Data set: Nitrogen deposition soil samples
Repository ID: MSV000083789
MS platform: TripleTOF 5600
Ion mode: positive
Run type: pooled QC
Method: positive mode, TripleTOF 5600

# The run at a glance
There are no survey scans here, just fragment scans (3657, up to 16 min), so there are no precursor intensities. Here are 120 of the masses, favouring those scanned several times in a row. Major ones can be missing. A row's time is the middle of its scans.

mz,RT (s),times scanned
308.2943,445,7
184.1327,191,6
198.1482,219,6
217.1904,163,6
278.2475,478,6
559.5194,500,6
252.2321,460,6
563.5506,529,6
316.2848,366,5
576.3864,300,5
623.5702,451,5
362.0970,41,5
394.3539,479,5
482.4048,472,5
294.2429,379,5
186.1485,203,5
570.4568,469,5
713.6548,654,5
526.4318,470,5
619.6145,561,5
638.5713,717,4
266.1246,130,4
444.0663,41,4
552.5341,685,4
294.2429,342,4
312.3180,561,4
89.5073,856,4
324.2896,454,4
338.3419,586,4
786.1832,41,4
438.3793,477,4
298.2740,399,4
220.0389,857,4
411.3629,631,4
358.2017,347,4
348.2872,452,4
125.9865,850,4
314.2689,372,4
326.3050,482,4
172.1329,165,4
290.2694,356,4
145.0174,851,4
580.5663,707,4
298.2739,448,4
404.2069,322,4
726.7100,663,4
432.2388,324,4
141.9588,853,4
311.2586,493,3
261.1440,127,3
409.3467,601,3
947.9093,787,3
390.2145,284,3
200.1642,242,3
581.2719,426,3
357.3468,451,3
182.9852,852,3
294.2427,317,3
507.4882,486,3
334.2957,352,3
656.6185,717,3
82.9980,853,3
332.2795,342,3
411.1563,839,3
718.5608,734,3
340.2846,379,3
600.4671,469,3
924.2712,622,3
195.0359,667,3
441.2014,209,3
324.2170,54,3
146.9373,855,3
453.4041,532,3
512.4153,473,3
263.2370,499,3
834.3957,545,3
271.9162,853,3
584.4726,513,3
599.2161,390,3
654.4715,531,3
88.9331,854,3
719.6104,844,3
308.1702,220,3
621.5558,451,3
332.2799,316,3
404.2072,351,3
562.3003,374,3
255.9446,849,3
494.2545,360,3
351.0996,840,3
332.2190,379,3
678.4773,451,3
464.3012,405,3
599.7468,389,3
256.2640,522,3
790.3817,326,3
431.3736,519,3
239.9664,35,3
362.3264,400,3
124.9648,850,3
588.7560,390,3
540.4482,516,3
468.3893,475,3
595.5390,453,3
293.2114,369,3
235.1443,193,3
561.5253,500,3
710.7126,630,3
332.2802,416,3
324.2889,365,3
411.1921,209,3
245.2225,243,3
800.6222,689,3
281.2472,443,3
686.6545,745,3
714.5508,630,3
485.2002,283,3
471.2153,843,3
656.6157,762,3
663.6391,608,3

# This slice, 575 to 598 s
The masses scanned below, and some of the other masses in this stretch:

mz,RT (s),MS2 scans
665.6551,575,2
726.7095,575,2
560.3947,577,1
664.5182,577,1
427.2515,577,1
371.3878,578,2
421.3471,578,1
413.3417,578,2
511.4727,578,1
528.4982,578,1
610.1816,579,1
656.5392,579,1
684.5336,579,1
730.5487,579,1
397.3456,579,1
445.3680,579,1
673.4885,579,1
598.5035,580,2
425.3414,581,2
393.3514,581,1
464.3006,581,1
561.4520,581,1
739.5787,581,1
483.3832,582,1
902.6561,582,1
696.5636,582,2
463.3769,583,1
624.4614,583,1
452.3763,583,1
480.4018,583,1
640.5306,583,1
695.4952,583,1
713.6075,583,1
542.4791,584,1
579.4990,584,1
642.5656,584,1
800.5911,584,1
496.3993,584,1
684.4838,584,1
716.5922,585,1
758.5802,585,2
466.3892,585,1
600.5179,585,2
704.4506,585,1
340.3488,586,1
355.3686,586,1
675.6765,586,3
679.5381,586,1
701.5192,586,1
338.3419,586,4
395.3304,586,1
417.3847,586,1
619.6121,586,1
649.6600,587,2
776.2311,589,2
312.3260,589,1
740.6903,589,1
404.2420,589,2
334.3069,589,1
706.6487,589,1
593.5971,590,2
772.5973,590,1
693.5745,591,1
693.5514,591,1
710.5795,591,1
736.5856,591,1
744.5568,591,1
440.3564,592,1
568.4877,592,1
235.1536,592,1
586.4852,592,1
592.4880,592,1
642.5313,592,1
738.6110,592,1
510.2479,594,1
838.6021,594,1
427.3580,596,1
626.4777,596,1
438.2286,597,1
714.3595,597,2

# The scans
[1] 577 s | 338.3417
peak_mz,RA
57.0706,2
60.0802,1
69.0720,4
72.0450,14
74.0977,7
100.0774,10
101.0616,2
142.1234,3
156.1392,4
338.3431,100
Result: The ion is C22H44NO+. Confidence 0.98. Class: Fatty Acyls. This scan alone may not settle the call.
Peak formulas, by exact mass: 57.0706 C4H9+; 60.0802 C3H10N+; 72.0450 C3H6NO+; 142.1234 C8H16NO+; 156.1392 C9H18NO+; 338.3431 precursor

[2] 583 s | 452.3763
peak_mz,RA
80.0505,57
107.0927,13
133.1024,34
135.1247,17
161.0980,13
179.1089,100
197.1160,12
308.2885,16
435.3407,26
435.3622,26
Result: Ion formula probably C27H50NO4+. This scan alone may not settle the call. Some main peaks are unassigned, so the spectrum may be mixed.

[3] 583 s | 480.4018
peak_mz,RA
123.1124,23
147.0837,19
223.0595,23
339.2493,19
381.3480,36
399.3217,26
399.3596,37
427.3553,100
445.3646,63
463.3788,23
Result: Ion formula probably C29H54NO4+. Another ion of the same compound would help confirm this.

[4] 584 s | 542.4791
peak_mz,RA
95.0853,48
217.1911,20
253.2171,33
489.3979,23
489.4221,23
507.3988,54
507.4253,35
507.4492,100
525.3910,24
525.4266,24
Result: Ion formula probably C32H64NO5+.

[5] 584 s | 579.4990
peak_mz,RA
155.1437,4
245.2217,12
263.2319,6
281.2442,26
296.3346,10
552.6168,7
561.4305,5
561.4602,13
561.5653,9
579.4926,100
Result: Fragments with one fitting formula: 155.1437 C10H19O+.

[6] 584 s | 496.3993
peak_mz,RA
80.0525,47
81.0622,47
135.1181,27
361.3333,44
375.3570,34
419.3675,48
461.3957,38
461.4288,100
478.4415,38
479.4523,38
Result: Ion formula probably C29H54NO5+. Some main peaks are unassigned, so the spectrum may be mixed.

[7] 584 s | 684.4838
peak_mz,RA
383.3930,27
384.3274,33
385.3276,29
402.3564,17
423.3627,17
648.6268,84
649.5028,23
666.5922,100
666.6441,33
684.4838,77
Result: No confident match or formula.

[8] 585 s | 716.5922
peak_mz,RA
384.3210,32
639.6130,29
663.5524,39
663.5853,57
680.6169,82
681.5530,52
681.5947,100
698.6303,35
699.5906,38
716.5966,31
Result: Neutral losses: H2O + NH3 to 681.5530, HCl to 680.6169.

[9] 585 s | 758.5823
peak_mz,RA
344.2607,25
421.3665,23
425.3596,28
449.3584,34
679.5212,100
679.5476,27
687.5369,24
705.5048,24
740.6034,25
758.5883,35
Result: Unknown.

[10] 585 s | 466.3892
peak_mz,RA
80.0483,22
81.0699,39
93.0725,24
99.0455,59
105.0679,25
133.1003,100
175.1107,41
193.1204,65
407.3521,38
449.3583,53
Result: The ion is C28H52NO4+. This scan alone may not settle the call.

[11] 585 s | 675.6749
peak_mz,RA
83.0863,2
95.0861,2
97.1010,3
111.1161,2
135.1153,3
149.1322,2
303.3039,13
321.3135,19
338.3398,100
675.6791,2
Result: The ion is C44H87N2O2+. Confidence 0.98.
Peak formulas, by exact mass: 303.3039 C22H39+; 321.3135 C22H41O+; 338.3398 C22H44NO+; 675.6791 precursor

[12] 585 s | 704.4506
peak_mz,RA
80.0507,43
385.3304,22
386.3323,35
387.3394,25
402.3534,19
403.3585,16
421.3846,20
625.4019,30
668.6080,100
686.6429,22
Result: Fragments with one fitting formula: 80.0507 C5H6N+.

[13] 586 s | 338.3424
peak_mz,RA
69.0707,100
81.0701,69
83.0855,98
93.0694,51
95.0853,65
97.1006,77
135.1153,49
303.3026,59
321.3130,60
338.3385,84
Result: Candidate ion formulas, none certain: C22H44NO+, score 0.88. Top candidate: [M+H]+ of C22H43NO. Assuming C22H44NO+: fragment formulas: 97.1006 C7H13+, 95.0853 C7H11+, 93.0694 C7H9+, 83.0855 C6H11+, 81.0701 C6H9+, 69.0707 C5H9+.

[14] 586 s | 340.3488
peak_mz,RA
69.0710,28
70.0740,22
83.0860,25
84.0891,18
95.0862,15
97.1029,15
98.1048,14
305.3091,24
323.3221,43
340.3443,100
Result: Ion formula probably C22H44NO+. What was isolated is the M+2 isotope of that ion.

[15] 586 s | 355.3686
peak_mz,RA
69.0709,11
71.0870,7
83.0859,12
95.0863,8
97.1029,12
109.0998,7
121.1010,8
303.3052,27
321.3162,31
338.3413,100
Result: Ion formula probably C22H47N2O+. Confidence 0.81.
Peak formulas, by exact mass: 69.0709 C5H9+; 83.0859 C6H11+; 95.0863 C7H11+; 121.1010 C9H13+; 338.3413 C22H44NO+ (NH3 lost)

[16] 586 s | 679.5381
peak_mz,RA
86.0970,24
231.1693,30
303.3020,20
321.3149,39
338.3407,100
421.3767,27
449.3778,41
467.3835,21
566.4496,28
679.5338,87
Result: Ion C38H71N4O6+, likely [M+H]+ of C38H70N4O6; structure open. This scan alone may not settle the call. Confidence 0.73.
Peak formulas, by exact mass: 86.0970 C5H12N+; 231.1693 C11H23N2O3+; 303.3020 C17H39N2O2+; 321.3149 C22H41O+; 566.4496 C32H60N3O5+; 679.5338 precursor

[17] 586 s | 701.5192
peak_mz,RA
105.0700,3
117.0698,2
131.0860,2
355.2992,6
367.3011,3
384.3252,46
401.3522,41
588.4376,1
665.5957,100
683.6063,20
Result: Elutes with scan 16, and together they fit one molecule, C38H70N4O6, as [M+H]+ there and [M+Na]+ here. The ion is then C38H70N4NaO6+.

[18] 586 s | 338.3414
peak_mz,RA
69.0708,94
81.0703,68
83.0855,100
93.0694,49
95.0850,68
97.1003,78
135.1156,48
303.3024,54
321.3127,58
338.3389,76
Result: Candidate ion formulas, none certain: C22H44NO+, score 0.89. Top candidate: [M+H]+ of C22H43NO. Assuming C22H44NO+: fragments: 97.1003 C7H13+, 95.0850 C7H11+, 93.0694 C7H9+, 83.0855 C6H11+, 81.0703 C6H9+, 69.0708 C5H9+.

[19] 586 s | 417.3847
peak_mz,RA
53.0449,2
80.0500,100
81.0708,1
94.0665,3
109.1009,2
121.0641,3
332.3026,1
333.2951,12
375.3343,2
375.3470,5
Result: The ion is C27H49N2O+. Confidence 0.95.
Peak formulas, by exact mass: 80.0500 C5H6N+

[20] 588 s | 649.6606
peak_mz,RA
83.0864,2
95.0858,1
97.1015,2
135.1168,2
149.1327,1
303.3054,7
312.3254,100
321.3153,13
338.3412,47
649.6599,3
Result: Ion formula probably C42H85N2O2+. Confidence 0.62.
Peak formulas, by exact mass: 303.3054 C22H39+; 312.3254 C20H42NO+; 321.3153 C22H41O+; 338.3412 C22H44NO+; 649.6599 precursor

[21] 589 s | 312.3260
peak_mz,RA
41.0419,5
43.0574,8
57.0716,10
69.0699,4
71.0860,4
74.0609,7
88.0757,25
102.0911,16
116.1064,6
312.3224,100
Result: Fragments with one fitting formula: 88.0757 C4H10NO+, 74.0609 C3H8NO+, 71.0860 C5H11+, 69.0699 C5H9+.

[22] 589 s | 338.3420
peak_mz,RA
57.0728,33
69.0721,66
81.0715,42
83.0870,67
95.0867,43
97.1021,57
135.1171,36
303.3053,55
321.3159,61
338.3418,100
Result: The ion is C22H44NO+. Confidence 1.00. Class: Fatty Acyls.
Peak formulas, by exact mass: 95.0867 C7H11+; 97.1021 C7H13+; 135.1171 C10H15+; 303.3053 C22H39+ (H2O + NH3 lost); 321.3159 C22H41O+ (NH3 lost); 338.3418 precursor

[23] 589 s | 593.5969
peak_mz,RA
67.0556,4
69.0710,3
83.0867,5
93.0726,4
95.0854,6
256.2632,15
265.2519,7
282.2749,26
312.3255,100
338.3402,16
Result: Candidate ion formulas, none certain: C38H77N2O2+, score 0.54. Top candidate: [M+H]+ of C38H76N2O2. Assuming C38H77N2O2+: fragments: 338.3402 C22H44NO+, 312.3255 C20H42NO+, 265.2519 C18H33O+, 256.2632 C16H34NO+, 95.0854 C7H11+, 83.0867 C6H11+.

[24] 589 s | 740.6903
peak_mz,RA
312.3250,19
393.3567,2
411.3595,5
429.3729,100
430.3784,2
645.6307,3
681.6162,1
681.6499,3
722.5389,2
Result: Candidate ion formulas, none certain: C49H90NO3+, score 0.84. Assuming C49H90NO3+: assigned product ions: 429.3729 C29H49O2+, 411.3595 C29H47O+, 312.3250 C20H42NO+.

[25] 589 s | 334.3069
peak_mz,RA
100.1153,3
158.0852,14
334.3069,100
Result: The ion is C20H41NNaO+. Another ion of the same compound would help confirm this.

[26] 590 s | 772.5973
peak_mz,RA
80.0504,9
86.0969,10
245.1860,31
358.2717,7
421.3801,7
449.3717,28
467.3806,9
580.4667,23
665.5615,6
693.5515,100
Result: Fragments with one fitting formula: 86.0969 C5H12N+, 80.0504 C5H6N+.

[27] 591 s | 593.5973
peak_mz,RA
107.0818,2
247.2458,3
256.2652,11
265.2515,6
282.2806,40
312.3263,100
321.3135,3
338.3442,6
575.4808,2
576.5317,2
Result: Candidate ion formulas, none certain: C38H77N2O2+, score 0.69. Top candidate: [M+H]+ of C38H76N2O2. Assuming C38H77N2O2+: fragments: 338.3442 C22H44NO+, 312.3263 C20H42NO+, 282.2806 C18H36NO+, 265.2515 C18H33O+, 256.2652 C16H34NO+.

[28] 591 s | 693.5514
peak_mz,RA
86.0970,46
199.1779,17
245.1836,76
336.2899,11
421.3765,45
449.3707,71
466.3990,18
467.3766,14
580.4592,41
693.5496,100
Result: Ion formula probably C39H73N4O6+. Confidence 0.68.
Peak formulas, by exact mass: 86.0970 C5H12N+; 336.2899 C21H38NO2+; 449.3707 C22H49N4O5+; 466.3990 C27H52N3O3+; 467.3766 C28H51O5+; 580.4592 C34H62NO6+; 693.5496 precursor

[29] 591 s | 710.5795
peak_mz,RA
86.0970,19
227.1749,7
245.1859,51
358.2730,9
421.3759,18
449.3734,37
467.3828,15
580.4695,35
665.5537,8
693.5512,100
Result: Ion formula probably C39H76N5O6+. Confidence 0.65.
Peak formulas, by exact mass: 86.0970 C5H12N+; 227.1749 C12H23N2O2+; 245.1859 C12H25N2O3+; 358.2730 C23H36NO2+; 421.3759 C21H49N4O4+; 449.3734 C27H49N2O3+; 665.5537 C38H73N4O5+ (CH3NO lost); 693.5512 C39H73N4O6+ (NH3 lost)

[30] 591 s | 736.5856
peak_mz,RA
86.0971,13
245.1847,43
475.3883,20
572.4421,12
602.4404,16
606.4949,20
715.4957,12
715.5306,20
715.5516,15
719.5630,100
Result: Neutral losses: NH3 to 719.5630. Fragments with one fitting formula: 86.0971 C5H12N+.

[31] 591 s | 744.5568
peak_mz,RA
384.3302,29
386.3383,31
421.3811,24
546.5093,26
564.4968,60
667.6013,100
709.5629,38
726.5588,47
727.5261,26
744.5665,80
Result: Ion formula probably C41H78NO10+. This scan alone may not settle the call.

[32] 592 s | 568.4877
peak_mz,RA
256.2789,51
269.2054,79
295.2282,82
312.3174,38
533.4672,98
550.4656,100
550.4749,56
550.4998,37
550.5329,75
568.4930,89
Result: Neutral losses: H2O to 550.4749.

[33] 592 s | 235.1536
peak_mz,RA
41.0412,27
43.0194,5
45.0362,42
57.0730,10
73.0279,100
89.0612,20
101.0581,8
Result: Ion C11H23O5+, likely [M+H]+ of C11H22O5; structure open. Confidence 0.91. Class: Carboxylic acids and derivatives. This scan alone may not settle the call.
Peak formulas, by exact mass: 73.0279 C3H5O2+
Structure candidates for C11H22O5 [M+H]+, most likely first: 0.43 2-[2-(2-butoxyethoxy)ethoxy]ethyl formate, CCCCOCCOCCOCCOC=O; 0.57 other

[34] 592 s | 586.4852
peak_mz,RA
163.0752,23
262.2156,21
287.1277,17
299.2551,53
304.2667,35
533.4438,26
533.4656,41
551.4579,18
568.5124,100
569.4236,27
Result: No confident match or formula.

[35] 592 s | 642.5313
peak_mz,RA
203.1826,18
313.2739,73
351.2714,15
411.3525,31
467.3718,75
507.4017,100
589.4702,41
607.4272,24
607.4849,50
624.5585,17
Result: Ion formula probably C37H72NO7+.

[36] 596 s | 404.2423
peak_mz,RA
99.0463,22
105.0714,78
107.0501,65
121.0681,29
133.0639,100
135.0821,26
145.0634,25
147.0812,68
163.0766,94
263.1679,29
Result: The ion is C23H34NO5+. This scan alone may not settle the call. Confidence 0.94.
Peak formulas, by exact mass: 107.0501 C7H7O+; 133.0639 C9H9O+; 147.0812 C10H11O+; 163.0766 C10H11O2+
Structure candidates for C23H30O5 [M+NH4]+, most likely first: 0.10 CCCCOCC(O)COc1ccc(Cc2ccc(OCC3CO3)cc2)cc1 (in silico); 0.90 other

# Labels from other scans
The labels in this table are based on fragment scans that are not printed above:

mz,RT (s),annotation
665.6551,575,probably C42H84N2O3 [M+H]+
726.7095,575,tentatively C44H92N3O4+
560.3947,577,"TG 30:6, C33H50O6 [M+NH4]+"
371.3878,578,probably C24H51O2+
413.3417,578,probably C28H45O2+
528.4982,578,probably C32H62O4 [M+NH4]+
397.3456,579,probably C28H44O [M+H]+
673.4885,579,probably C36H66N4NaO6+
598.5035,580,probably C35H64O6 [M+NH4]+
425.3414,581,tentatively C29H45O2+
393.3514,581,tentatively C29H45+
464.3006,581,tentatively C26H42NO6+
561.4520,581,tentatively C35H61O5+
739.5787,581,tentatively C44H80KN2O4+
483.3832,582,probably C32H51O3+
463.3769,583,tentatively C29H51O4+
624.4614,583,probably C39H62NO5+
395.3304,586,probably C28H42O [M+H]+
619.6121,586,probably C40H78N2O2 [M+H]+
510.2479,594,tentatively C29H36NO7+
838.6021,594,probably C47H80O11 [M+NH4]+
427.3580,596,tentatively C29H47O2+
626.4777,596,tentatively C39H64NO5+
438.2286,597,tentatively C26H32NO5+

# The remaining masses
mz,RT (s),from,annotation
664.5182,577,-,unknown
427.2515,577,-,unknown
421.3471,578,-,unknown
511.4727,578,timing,probably [M+H]+ of the molecule that gives 528.4982 (C32H62O4)
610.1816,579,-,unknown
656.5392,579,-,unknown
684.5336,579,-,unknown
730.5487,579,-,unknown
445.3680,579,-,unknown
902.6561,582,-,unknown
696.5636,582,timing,probably [M+NH4]+ of the molecule that gives 679.5381 (C38H70N4O6)
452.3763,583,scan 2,tentatively C27H50NO4+ (the spectrum may be mixed)
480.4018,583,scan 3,tentatively C29H54NO4+
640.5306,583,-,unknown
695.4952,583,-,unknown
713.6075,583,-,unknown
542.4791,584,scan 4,tentatively C32H64NO5+
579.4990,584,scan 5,unknown
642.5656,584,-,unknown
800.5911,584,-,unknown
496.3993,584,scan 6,tentatively C29H54NO5+ (the spectrum may be mixed)
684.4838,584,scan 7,unknown
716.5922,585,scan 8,unknown
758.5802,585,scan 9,unknown
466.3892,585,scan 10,probably C28H52NO4+
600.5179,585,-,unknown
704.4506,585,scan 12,unknown
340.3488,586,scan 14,perhaps an isotope peak of C22H44NO+
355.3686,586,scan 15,tentatively C22H47N2O+
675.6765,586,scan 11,C44H87N2O2+
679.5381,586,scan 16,probably C38H70N4O6 [M+H]+
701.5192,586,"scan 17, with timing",probably [M+Na]+ of the molecule that gives 679.5381 (C38H70N4O6)
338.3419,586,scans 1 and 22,probably C22H44NO+
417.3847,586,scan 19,C27H49N2O+
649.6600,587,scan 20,tentatively C42H85N2O2+
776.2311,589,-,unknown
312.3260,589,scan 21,unknown
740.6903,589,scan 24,unknown
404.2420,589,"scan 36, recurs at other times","probably C23H34NO5+ (perhaps background, or a peak's tail)"
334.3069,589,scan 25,probably C20H41NNaO+
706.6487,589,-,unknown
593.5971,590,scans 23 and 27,unknown
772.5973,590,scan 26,unknown
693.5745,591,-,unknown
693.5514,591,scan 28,tentatively C39H73N4O6+
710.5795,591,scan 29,tentatively C39H76N5O6+
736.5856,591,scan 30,unknown
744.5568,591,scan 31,tentatively C41H78NO10+
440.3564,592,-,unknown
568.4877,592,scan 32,unknown
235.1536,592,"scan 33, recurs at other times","probably C11H22O5 [M+H]+ (perhaps background, or a peak's tail)"
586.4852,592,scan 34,unknown
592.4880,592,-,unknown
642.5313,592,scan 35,tentatively C37H72NO7+
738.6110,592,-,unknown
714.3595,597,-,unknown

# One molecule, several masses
- At 578 s, 2 masses probably come from one molecule, C32H62O4: 528.4982 [M+NH4]+ and 511.4727 [M+H]+.
- At 586 s, 3 masses probably come from one molecule, C38H70N4O6: 679.5381 [M+H]+, 701.5192 [M+Na]+ and 696.5636 [M+NH4]+.